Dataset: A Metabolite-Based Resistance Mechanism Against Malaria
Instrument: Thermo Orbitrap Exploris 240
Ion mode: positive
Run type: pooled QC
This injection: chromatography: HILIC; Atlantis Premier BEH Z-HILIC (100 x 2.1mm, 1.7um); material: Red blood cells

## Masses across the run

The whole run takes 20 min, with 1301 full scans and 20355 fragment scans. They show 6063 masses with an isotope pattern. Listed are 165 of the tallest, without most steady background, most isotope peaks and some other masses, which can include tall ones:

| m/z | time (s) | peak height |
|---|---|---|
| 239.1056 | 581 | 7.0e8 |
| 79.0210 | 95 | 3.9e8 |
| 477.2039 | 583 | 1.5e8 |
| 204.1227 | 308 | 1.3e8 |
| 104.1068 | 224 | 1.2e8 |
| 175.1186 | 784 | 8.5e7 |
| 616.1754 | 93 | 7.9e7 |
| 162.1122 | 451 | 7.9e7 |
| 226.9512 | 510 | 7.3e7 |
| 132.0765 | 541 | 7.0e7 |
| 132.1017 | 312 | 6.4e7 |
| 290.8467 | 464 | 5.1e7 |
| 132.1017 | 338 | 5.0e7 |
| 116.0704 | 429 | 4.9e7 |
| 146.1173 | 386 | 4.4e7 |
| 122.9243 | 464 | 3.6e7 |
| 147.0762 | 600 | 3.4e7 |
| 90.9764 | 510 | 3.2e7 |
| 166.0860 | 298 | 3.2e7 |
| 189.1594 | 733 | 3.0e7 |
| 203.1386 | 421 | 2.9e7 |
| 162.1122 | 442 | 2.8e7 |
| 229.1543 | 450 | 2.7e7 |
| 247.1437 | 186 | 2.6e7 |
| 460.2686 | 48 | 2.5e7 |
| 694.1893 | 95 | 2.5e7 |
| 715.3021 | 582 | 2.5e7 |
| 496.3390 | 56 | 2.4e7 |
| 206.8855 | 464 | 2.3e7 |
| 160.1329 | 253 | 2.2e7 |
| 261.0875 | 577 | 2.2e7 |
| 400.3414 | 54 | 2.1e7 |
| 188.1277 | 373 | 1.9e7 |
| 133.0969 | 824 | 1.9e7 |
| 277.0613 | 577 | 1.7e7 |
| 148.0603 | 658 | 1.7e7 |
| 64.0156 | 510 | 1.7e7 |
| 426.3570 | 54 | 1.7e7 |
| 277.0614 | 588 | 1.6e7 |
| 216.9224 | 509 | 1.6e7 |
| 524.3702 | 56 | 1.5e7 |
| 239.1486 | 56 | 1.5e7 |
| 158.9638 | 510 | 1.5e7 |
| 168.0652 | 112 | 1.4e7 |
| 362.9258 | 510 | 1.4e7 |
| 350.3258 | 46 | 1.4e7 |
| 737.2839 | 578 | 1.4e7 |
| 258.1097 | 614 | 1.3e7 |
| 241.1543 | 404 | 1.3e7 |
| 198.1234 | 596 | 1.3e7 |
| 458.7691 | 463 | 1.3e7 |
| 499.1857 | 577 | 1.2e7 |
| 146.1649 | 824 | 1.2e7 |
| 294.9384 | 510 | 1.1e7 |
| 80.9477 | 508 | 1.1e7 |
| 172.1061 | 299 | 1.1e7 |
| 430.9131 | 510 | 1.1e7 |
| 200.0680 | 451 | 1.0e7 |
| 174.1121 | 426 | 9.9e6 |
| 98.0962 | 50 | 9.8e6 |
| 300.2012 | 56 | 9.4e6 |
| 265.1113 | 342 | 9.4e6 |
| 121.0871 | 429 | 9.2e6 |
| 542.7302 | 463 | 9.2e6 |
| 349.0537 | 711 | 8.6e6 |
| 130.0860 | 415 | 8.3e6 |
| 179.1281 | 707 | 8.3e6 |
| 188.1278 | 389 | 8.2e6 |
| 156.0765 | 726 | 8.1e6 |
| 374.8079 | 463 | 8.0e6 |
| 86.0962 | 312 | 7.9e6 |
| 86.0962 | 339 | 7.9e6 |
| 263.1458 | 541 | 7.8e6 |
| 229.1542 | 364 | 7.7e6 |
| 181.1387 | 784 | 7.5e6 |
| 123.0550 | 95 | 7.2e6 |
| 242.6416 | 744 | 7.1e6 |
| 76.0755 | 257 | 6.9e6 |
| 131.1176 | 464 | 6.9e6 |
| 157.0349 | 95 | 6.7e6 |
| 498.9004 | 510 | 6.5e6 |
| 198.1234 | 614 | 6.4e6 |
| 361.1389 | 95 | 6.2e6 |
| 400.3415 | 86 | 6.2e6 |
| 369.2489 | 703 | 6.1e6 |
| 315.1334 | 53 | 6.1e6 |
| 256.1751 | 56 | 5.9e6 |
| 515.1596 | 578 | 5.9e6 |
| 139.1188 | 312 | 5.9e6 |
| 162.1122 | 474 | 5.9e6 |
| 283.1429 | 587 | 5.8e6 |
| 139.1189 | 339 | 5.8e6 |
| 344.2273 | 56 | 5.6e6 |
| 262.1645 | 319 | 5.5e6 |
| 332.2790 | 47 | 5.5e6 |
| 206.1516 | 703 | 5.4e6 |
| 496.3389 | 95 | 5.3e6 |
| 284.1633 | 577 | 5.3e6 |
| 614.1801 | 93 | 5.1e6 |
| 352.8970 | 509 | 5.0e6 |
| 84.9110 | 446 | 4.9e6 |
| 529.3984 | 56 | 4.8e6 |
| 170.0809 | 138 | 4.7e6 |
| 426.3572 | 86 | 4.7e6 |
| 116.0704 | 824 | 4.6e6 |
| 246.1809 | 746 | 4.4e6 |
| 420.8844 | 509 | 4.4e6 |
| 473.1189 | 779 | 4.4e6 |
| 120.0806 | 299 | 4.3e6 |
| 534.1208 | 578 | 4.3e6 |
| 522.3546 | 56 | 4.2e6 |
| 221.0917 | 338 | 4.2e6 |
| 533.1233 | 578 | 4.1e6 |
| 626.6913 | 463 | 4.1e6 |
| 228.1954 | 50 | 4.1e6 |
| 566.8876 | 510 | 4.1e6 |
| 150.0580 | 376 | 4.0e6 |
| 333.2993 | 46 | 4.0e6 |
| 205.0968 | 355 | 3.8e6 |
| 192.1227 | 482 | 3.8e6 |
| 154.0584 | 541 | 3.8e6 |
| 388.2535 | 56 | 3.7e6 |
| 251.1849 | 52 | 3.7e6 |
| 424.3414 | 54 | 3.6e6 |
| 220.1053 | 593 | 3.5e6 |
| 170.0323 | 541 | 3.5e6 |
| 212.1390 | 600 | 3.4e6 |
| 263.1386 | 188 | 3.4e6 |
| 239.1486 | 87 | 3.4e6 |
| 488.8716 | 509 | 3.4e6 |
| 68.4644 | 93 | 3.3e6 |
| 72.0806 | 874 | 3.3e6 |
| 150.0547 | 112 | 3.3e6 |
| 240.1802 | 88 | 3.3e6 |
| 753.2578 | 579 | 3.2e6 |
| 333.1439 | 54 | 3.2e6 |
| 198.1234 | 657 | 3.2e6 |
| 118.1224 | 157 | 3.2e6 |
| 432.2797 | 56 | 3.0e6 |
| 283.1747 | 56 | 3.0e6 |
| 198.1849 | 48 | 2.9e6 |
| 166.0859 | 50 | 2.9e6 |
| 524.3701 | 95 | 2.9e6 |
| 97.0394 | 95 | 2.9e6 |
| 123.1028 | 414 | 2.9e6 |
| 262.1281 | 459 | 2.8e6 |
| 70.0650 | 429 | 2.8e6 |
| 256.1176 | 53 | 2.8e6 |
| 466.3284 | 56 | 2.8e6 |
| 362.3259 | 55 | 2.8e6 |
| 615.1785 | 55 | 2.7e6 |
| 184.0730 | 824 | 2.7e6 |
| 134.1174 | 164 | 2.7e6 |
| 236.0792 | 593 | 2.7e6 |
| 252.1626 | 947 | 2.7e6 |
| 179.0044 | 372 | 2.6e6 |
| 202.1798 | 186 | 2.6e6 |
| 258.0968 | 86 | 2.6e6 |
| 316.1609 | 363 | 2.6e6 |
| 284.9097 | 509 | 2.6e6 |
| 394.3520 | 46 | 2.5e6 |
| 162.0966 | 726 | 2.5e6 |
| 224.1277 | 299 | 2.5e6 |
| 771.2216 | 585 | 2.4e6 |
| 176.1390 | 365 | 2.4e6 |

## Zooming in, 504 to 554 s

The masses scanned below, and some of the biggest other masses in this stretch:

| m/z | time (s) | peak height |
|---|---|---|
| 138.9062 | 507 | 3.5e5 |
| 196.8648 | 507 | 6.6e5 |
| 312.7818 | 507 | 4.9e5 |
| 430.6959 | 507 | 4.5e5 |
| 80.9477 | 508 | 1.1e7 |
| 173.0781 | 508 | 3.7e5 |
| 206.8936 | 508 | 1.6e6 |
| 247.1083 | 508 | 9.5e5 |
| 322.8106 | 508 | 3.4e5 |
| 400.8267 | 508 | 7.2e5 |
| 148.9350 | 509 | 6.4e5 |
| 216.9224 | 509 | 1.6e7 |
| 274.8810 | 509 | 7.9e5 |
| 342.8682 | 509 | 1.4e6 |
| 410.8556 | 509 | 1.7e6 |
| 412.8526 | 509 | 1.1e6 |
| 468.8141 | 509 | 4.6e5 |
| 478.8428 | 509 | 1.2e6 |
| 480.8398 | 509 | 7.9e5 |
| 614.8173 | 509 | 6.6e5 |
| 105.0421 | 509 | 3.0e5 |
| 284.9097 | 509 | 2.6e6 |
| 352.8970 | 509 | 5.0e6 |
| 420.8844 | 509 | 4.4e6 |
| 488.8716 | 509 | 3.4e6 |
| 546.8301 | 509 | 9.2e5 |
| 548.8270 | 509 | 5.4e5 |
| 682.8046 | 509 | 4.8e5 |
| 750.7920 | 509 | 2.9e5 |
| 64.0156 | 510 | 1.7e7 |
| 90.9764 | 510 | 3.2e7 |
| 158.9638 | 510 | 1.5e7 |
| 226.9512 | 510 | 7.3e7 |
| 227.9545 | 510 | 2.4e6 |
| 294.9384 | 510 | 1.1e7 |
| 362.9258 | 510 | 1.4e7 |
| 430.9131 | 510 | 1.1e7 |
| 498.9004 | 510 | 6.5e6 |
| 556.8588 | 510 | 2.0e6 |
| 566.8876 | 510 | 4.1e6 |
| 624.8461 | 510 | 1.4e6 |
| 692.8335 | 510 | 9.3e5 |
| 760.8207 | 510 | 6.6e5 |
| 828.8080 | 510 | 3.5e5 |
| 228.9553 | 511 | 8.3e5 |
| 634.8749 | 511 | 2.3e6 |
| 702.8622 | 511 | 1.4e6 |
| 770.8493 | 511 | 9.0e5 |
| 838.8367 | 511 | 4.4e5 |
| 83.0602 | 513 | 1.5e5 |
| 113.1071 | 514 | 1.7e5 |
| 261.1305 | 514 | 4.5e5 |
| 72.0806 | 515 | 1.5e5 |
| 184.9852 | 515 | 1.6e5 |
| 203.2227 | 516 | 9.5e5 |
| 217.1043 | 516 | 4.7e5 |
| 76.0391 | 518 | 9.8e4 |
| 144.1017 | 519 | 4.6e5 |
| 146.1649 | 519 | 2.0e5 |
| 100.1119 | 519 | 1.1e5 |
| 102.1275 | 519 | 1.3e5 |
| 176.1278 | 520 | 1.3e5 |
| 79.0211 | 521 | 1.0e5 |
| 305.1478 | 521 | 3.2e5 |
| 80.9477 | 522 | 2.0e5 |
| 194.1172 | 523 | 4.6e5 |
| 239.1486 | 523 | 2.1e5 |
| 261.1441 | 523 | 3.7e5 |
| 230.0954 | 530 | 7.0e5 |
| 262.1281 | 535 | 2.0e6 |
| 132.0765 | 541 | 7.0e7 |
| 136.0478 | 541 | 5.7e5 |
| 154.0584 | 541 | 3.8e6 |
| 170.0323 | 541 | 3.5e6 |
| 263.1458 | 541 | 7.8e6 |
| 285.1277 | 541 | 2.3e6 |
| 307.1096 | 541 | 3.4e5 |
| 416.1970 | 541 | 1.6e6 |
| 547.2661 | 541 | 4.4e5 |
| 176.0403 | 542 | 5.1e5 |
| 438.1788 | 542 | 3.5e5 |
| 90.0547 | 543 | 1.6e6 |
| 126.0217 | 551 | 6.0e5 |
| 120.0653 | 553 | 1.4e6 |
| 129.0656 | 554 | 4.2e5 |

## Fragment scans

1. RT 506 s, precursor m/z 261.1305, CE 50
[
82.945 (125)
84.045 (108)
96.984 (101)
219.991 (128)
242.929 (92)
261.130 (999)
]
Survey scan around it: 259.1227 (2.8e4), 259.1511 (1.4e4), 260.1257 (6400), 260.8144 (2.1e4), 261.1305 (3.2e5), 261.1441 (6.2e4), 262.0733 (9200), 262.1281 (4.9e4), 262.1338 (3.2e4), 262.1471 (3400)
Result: The ion is C10H22NaO6+. This ion alone may not settle the call.

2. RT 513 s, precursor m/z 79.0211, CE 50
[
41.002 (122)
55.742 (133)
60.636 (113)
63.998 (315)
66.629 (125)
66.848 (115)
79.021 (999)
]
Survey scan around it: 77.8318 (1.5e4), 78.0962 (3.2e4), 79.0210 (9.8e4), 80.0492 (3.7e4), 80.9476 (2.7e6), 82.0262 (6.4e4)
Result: The ion is C2H7OS+. A better scan would help confirm this.

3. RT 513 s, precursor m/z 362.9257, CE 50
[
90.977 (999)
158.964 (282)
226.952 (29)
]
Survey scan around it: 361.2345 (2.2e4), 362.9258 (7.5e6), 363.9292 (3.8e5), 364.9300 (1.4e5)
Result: Reads as salt cluster ion.

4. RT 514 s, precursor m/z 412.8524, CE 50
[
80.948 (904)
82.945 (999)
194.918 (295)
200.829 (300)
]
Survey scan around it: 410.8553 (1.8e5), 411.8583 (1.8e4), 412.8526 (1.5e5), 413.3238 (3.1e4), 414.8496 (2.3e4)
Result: Reads as inorganic or metal-containing ion.

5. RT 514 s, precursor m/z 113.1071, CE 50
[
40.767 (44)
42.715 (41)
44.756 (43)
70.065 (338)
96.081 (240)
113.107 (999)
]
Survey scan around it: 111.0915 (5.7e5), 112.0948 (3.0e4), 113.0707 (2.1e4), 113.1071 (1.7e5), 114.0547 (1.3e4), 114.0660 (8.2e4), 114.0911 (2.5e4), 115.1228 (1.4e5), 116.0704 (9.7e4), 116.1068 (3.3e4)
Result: C6H13N2+; most likely C6H12N2 as [M+H]+. No structure assigned.
Peaks:
- m/z 113.107 C6H13N2+ (precursor)
- m/z 96.081 C6H10N+ (loss of NH3)
- m/z 70.065 C4H8N+ (loss of C2H5N)

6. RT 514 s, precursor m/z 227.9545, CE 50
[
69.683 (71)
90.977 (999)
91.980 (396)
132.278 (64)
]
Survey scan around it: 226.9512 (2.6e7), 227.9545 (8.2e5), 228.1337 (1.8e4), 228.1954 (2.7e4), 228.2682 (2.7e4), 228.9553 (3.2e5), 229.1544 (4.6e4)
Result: Reads as inorganic or metal-containing ion.

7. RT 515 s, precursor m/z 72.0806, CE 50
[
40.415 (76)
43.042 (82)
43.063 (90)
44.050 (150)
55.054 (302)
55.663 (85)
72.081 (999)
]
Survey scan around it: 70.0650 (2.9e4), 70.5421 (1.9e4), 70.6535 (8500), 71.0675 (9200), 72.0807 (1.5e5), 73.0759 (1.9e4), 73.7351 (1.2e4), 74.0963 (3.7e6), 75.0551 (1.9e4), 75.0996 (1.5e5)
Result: C4H10N+; most likely C4H9N as [M+H]+. No structure assigned.
Candidates for C4H9N [M+H]+, with the chance of each:
- Pyrrolidine, C1CCNC1 18%
- N-methylprop-1-en-2-amine, C=C(C)NC 3%
- but-1-en-2-amine, C=C(N)CC 3%
- something else 76%
Peaks:
- m/z 72.081 C4H10N+ (precursor)
- m/z 55.054 C4H7+ (loss of NH3)
- m/z 44.050 C2H6N+ (loss of C2H4)

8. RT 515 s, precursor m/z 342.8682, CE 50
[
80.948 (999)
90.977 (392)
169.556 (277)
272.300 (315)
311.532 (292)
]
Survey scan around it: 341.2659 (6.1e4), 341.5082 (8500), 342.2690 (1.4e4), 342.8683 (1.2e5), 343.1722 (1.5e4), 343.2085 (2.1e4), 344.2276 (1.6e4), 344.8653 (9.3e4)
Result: Reads as salt cluster ion (C3H3O6Cl2Na6+). A better scan would help confirm this.

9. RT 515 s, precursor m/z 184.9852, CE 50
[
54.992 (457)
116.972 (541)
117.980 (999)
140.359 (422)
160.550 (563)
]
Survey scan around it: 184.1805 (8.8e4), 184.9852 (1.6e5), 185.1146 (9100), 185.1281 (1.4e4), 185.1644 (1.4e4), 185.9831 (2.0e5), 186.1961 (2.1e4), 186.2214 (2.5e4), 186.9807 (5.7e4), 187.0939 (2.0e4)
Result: Reads as inorganic or metal-containing ion. A better scan would help confirm this.

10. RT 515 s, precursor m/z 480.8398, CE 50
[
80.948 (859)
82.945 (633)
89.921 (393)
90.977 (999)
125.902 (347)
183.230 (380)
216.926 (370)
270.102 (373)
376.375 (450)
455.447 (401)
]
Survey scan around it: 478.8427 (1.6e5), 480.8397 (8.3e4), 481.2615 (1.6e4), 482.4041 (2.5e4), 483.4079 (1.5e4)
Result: Reads as inorganic or metal-containing ion.

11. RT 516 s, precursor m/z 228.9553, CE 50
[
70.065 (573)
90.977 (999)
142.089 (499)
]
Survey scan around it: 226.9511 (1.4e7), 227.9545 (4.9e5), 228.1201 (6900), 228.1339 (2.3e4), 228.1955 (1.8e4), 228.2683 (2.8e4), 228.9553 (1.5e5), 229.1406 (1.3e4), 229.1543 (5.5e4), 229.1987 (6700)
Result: Reads as inorganic or metal-containing ion. A better scan would help confirm this.

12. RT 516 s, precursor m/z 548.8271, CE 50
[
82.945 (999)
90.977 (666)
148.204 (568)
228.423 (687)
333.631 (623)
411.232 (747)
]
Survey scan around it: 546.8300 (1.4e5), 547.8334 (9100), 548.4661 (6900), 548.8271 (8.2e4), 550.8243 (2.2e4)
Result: Reads as inorganic or metal-containing ion. A better scan would help confirm this.

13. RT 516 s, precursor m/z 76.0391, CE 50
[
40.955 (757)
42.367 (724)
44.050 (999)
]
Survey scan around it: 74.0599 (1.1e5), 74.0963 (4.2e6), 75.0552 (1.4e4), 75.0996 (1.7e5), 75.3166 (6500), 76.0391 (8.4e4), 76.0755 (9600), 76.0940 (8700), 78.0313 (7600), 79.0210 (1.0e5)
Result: Best ion formula, uncertain: C2H6NO2+. A better scan would help confirm this.

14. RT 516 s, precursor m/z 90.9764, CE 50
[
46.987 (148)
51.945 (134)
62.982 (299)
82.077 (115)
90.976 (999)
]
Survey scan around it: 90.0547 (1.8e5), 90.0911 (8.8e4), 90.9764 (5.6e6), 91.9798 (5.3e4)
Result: Reads as salt cluster ion.

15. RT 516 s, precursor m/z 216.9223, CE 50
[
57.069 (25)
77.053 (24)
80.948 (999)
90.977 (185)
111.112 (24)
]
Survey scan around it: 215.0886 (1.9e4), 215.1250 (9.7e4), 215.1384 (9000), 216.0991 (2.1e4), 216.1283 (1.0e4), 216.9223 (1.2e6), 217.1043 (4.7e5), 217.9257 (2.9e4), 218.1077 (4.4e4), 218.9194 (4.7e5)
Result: Reads as inorganic or metal-containing ion.

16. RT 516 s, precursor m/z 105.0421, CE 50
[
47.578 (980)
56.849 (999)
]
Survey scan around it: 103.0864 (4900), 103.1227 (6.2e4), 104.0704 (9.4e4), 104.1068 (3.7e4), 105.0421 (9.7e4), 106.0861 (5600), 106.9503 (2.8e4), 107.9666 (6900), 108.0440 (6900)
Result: The ion is C4H6N2Na+. This ion alone may not settle the call. Much of the strong signal is not assigned to this ion.

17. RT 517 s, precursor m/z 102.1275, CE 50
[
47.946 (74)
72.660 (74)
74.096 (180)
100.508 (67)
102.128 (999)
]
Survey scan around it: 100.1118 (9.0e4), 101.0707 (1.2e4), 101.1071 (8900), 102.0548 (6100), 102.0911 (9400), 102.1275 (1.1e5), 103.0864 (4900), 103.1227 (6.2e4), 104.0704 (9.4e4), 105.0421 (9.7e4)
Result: The ion is C6H16N+. A better scan would help confirm this.

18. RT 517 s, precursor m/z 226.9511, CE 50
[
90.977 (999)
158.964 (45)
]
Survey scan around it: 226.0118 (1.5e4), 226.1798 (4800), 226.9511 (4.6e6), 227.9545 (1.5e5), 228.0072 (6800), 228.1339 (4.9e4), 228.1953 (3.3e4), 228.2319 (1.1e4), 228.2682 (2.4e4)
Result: Reads as salt cluster ion. A better scan would help confirm this.

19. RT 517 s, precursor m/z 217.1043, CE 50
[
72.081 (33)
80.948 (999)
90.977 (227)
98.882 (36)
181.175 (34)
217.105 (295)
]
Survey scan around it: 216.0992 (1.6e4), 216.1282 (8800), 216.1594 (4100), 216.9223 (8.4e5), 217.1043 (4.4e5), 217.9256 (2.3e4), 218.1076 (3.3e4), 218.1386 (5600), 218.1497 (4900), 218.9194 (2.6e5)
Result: Reads as inorganic or metal-containing ion. A better scan would help confirm this. The spectrum may be mixed.

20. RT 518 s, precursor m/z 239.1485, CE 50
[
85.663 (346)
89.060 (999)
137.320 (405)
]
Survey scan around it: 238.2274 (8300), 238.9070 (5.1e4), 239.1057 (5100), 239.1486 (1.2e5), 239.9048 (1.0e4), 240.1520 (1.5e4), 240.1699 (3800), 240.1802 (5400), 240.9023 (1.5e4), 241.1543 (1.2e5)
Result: The ion is C10H23O6+. A better scan would help confirm this.
Candidates for C10H22O6 [M+H]+, with the chance of each:
- pentaethylene glycol, OCCOCCOCCOCCOCCO 33%
- something else 67%
Peaks:
- m/z 89.060 C4H9O2+

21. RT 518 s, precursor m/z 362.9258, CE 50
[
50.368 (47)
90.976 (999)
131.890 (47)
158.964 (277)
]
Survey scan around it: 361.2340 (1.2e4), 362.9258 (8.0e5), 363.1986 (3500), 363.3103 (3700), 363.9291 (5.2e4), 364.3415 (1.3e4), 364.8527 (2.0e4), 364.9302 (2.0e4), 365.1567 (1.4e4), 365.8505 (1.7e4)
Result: Reads as salt cluster ion. A better scan would help confirm this.

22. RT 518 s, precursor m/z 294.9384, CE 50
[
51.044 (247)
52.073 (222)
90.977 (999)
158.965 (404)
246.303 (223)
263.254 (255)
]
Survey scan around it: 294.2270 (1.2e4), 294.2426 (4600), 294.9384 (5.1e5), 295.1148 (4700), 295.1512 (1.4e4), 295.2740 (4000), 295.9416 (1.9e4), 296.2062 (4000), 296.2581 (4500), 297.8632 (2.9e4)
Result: Reads as salt cluster ion. A better scan would help confirm this.

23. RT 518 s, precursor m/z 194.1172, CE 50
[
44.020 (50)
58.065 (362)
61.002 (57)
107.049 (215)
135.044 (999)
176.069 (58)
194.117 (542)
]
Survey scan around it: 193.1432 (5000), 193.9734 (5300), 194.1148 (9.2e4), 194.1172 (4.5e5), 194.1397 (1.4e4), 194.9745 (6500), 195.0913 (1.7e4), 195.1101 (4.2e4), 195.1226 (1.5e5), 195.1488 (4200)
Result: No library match. No confident formula. Losses from the precursor: C3H9N to 135.044.

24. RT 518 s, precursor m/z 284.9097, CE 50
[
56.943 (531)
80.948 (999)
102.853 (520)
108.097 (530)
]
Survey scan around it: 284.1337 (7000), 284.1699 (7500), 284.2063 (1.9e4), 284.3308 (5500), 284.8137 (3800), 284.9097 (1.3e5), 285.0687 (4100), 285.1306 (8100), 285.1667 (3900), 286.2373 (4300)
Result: Reads as inorganic or metal-containing ion.

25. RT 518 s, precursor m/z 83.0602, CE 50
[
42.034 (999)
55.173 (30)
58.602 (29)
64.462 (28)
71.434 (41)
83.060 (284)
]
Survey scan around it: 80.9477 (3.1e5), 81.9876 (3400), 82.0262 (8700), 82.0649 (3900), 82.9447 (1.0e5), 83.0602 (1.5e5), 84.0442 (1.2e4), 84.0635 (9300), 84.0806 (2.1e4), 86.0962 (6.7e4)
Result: The ion is C4H7N2+. A better scan would help confirm this.
Peaks:
- m/z 83.060 C4H7N2+ (precursor)
- m/z 42.034 C2H4N+ (loss of C2H3N)

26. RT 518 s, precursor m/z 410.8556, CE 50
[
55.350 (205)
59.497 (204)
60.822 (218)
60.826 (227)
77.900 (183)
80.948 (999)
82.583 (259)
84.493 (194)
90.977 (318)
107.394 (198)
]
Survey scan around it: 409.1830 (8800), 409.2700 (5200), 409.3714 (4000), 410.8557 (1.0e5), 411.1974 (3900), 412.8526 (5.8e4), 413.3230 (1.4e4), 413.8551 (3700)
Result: Reads as salt cluster ion (C4H4O8Cl2Na7+). A better scan would help confirm this.

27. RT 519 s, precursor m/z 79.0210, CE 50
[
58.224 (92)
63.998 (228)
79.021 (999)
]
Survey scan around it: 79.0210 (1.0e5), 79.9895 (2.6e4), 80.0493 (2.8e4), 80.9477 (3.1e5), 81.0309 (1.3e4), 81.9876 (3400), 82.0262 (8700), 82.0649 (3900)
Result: Likely Dimethyl sulfoxide, C[S+](C)[O-] (C2H6OS, [M+H]+). Class: Sulfoxides. A better scan would help confirm this.
Candidates for C2H6OS [M+H]+, with the chance of each:
- Dimethyl sulfoxide, C[S+](C)[O-] 83%
- 2-Mercaptoethanol, OCCS 3%
- something else 14%

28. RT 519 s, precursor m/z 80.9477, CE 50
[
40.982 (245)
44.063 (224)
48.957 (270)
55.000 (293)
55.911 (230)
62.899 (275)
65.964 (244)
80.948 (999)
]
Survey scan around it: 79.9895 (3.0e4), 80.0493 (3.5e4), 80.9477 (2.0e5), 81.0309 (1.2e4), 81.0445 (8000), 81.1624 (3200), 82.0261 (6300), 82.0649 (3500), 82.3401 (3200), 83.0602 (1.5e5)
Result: Reads as inorganic or metal-containing ion.

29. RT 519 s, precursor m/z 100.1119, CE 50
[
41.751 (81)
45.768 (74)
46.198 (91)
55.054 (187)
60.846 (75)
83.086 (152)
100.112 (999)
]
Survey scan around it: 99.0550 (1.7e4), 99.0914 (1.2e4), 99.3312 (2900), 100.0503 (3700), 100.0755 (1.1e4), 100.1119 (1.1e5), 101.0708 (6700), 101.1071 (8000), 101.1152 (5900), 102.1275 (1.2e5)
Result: The ion is C6H14N+.
Peaks:
- m/z 100.112 C6H14N+ (precursor)
- m/z 83.086 C6H11+ (loss of NH3)
- m/z 55.054 C4H7+ (loss of C2H7N)

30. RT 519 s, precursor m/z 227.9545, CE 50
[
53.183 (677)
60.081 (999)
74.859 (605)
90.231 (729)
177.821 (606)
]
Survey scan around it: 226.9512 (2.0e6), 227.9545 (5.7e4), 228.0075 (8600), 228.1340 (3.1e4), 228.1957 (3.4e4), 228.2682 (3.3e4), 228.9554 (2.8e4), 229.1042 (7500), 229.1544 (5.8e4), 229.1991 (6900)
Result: Reads as inorganic or metal-containing ion. A better scan would help confirm this. The spectrum may be mixed.

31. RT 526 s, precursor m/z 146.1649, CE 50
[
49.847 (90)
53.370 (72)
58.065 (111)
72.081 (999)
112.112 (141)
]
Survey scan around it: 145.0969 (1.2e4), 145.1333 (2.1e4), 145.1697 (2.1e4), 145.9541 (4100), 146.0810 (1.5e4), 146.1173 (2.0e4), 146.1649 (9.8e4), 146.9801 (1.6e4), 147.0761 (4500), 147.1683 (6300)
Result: Likely spermidine, NCCCCNCCCN or a close isomer (C7H19N3, [M+H]+). Class: Organonitrogen compounds.
Candidates for C7H19N3 [M+H]+, with the chance of each:
- spermidine, NCCCCNCCCN 49%
- something else 51%
Peaks:
- m/z 72.081 C4H10N+ (loss of C3H10N2)
- m/z 58.065 C3H8N+ (loss of C4H12N2)

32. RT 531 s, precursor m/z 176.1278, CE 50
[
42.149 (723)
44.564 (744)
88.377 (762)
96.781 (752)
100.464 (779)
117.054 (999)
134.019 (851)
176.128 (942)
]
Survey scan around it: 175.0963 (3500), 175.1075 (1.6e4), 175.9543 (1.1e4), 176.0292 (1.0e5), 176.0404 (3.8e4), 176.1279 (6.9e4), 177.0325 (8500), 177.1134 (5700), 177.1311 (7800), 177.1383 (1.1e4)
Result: Best ion formula, uncertain: C8H18NO3+. Much of the strong signal is not assigned to this ion. The spectrum may be mixed.

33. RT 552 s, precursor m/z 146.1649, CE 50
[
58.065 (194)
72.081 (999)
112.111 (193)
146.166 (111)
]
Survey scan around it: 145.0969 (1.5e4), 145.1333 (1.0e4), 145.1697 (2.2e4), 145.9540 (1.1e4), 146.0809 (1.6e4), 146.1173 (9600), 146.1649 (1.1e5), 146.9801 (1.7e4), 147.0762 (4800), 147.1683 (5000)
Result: Likely spermidine, NCCCCNCCCN or a close isomer (C7H19N3, [M+H]+).
Candidates for C7H19N3 [M+H]+, with the chance of each:
- spermidine, NCCCCNCCCN 49%
- something else 51%
Peaks:
- m/z 146.166 C7H20N3+ (precursor)
- m/z 72.081 C4H10N+ (loss of C3H10N2)
- m/z 58.065 C3H8N+ (loss of C4H12N2)

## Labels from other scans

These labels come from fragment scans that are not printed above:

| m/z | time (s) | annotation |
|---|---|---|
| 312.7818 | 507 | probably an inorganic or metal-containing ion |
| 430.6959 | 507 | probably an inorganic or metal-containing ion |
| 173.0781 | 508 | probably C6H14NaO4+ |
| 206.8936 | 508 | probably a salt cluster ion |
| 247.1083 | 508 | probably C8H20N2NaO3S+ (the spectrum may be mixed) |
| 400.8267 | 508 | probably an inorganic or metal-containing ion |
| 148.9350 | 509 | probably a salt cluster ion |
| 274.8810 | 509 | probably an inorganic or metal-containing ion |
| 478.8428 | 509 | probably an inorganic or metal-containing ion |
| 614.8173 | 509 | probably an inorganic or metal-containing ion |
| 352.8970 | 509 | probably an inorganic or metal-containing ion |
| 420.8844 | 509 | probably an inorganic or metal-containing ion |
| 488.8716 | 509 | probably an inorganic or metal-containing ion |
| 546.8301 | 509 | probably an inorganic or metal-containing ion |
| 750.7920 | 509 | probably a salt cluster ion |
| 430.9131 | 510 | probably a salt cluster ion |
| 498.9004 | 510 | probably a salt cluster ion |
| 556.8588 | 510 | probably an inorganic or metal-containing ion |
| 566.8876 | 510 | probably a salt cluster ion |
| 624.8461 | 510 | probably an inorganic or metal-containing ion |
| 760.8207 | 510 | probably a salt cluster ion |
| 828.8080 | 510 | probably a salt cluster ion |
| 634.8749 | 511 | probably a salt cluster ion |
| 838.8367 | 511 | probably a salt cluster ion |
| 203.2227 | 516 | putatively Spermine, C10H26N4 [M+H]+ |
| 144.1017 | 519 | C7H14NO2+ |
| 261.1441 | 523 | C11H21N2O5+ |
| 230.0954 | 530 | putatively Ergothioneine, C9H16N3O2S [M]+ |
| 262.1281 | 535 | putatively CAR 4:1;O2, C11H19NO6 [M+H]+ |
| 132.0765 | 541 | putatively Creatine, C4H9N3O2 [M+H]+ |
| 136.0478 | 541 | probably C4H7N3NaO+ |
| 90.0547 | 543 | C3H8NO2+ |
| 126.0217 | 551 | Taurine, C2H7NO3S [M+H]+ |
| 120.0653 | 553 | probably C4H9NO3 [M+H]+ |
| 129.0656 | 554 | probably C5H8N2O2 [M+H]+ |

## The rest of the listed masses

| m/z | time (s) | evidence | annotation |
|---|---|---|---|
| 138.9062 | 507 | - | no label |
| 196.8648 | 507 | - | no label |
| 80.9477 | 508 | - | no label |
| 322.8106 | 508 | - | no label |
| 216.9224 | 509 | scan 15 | probably an inorganic or metal-containing ion |
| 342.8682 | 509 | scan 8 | probably a salt cluster ion |
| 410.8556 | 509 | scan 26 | probably a salt cluster ion |
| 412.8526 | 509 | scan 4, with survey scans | probably an isotope peak of 410.8556 |
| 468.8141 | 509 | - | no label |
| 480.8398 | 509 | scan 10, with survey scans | probably an isotope peak of 478.8428 |
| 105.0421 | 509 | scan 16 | probably C4H6N2Na+ (the spectrum may be mixed) |
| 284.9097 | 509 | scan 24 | probably an inorganic or metal-containing ion |
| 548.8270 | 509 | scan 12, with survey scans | probably an isotope peak of 546.8301 |
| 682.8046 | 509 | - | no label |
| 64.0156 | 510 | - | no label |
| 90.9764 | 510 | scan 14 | probably a salt cluster ion |
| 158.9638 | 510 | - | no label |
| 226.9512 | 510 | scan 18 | probably a salt cluster ion |
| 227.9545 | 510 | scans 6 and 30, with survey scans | probably an isotope peak of 226.9512 |
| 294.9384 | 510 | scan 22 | probably a salt cluster ion |
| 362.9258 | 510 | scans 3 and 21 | probably a salt cluster ion |
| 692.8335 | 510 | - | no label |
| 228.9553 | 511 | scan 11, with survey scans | probably an isotope peak of 226.9512 |
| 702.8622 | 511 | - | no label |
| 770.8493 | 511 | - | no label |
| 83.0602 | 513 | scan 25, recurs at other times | probably C4H7N2+ (perhaps background, or a peak's tail) |
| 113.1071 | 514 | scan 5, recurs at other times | probably C6H12N2 [M+H]+ (perhaps background, or a peak's tail) |
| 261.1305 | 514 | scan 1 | probably C10H22NaO6+ |
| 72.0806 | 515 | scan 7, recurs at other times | probably C4H9N [M+H]+ (perhaps background, or a peak's tail) |
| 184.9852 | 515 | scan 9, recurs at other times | probably an inorganic or metal-containing ion (perhaps background, or a peak's tail) |
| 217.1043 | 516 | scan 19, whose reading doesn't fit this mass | no label |
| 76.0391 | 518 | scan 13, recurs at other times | tentatively C2H6NO2+ (perhaps background, or a peak's tail) |
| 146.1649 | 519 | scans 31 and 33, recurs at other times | likely spermidine or an isomer, C7H19N3 [M+H]+ (perhaps background, or a peak's tail) |
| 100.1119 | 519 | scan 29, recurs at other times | C6H14N+ (perhaps background, or a peak's tail) |
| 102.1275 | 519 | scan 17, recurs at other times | probably C6H16N+ (perhaps background, or a peak's tail) |
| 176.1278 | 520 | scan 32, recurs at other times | tentatively C8H18NO3+ (the spectrum may be mixed) (perhaps background, or a peak's tail) |
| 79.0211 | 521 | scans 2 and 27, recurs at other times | likely Dimethyl sulfoxide, C2H6OS [M+H]+, usually a lab contaminant (perhaps background, or a peak's tail) |
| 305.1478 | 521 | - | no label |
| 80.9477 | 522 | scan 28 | probably an inorganic or metal-containing ion |
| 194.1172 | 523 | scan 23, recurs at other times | no label (perhaps background, or a peak's tail) |
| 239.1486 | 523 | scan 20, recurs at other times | probably C10H23O6+ (perhaps background, or a peak's tail) |
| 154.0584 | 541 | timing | probably [M+Na]+ of the molecule that gives 132.0765 (putatively Creatine) |
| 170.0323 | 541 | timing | probably [M+K]+ of the molecule that gives 132.0765 (putatively Creatine) |
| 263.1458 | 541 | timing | probably [2M+H]+ of the molecule that gives 132.0765 (putatively Creatine) |
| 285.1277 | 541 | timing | probably [2M+Na]+ of the molecule that gives 132.0765 (putatively Creatine) |
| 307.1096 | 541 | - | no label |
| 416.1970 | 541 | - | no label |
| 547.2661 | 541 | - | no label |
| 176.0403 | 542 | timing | probably [M+2Na-H]+ of the molecule that gives 132.0765 (putatively Creatine) |
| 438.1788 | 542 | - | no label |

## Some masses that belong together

- At 541 s, 6 masses probably come from one molecule, putatively Creatine (C4H9N3O2): 132.0765 [M+H]+, 154.0584 [M+Na]+, 170.0323 [M+K]+, 176.0403 [M+2Na-H]+, 263.1458 [2M+H]+ and 285.1277 [2M+Na]+.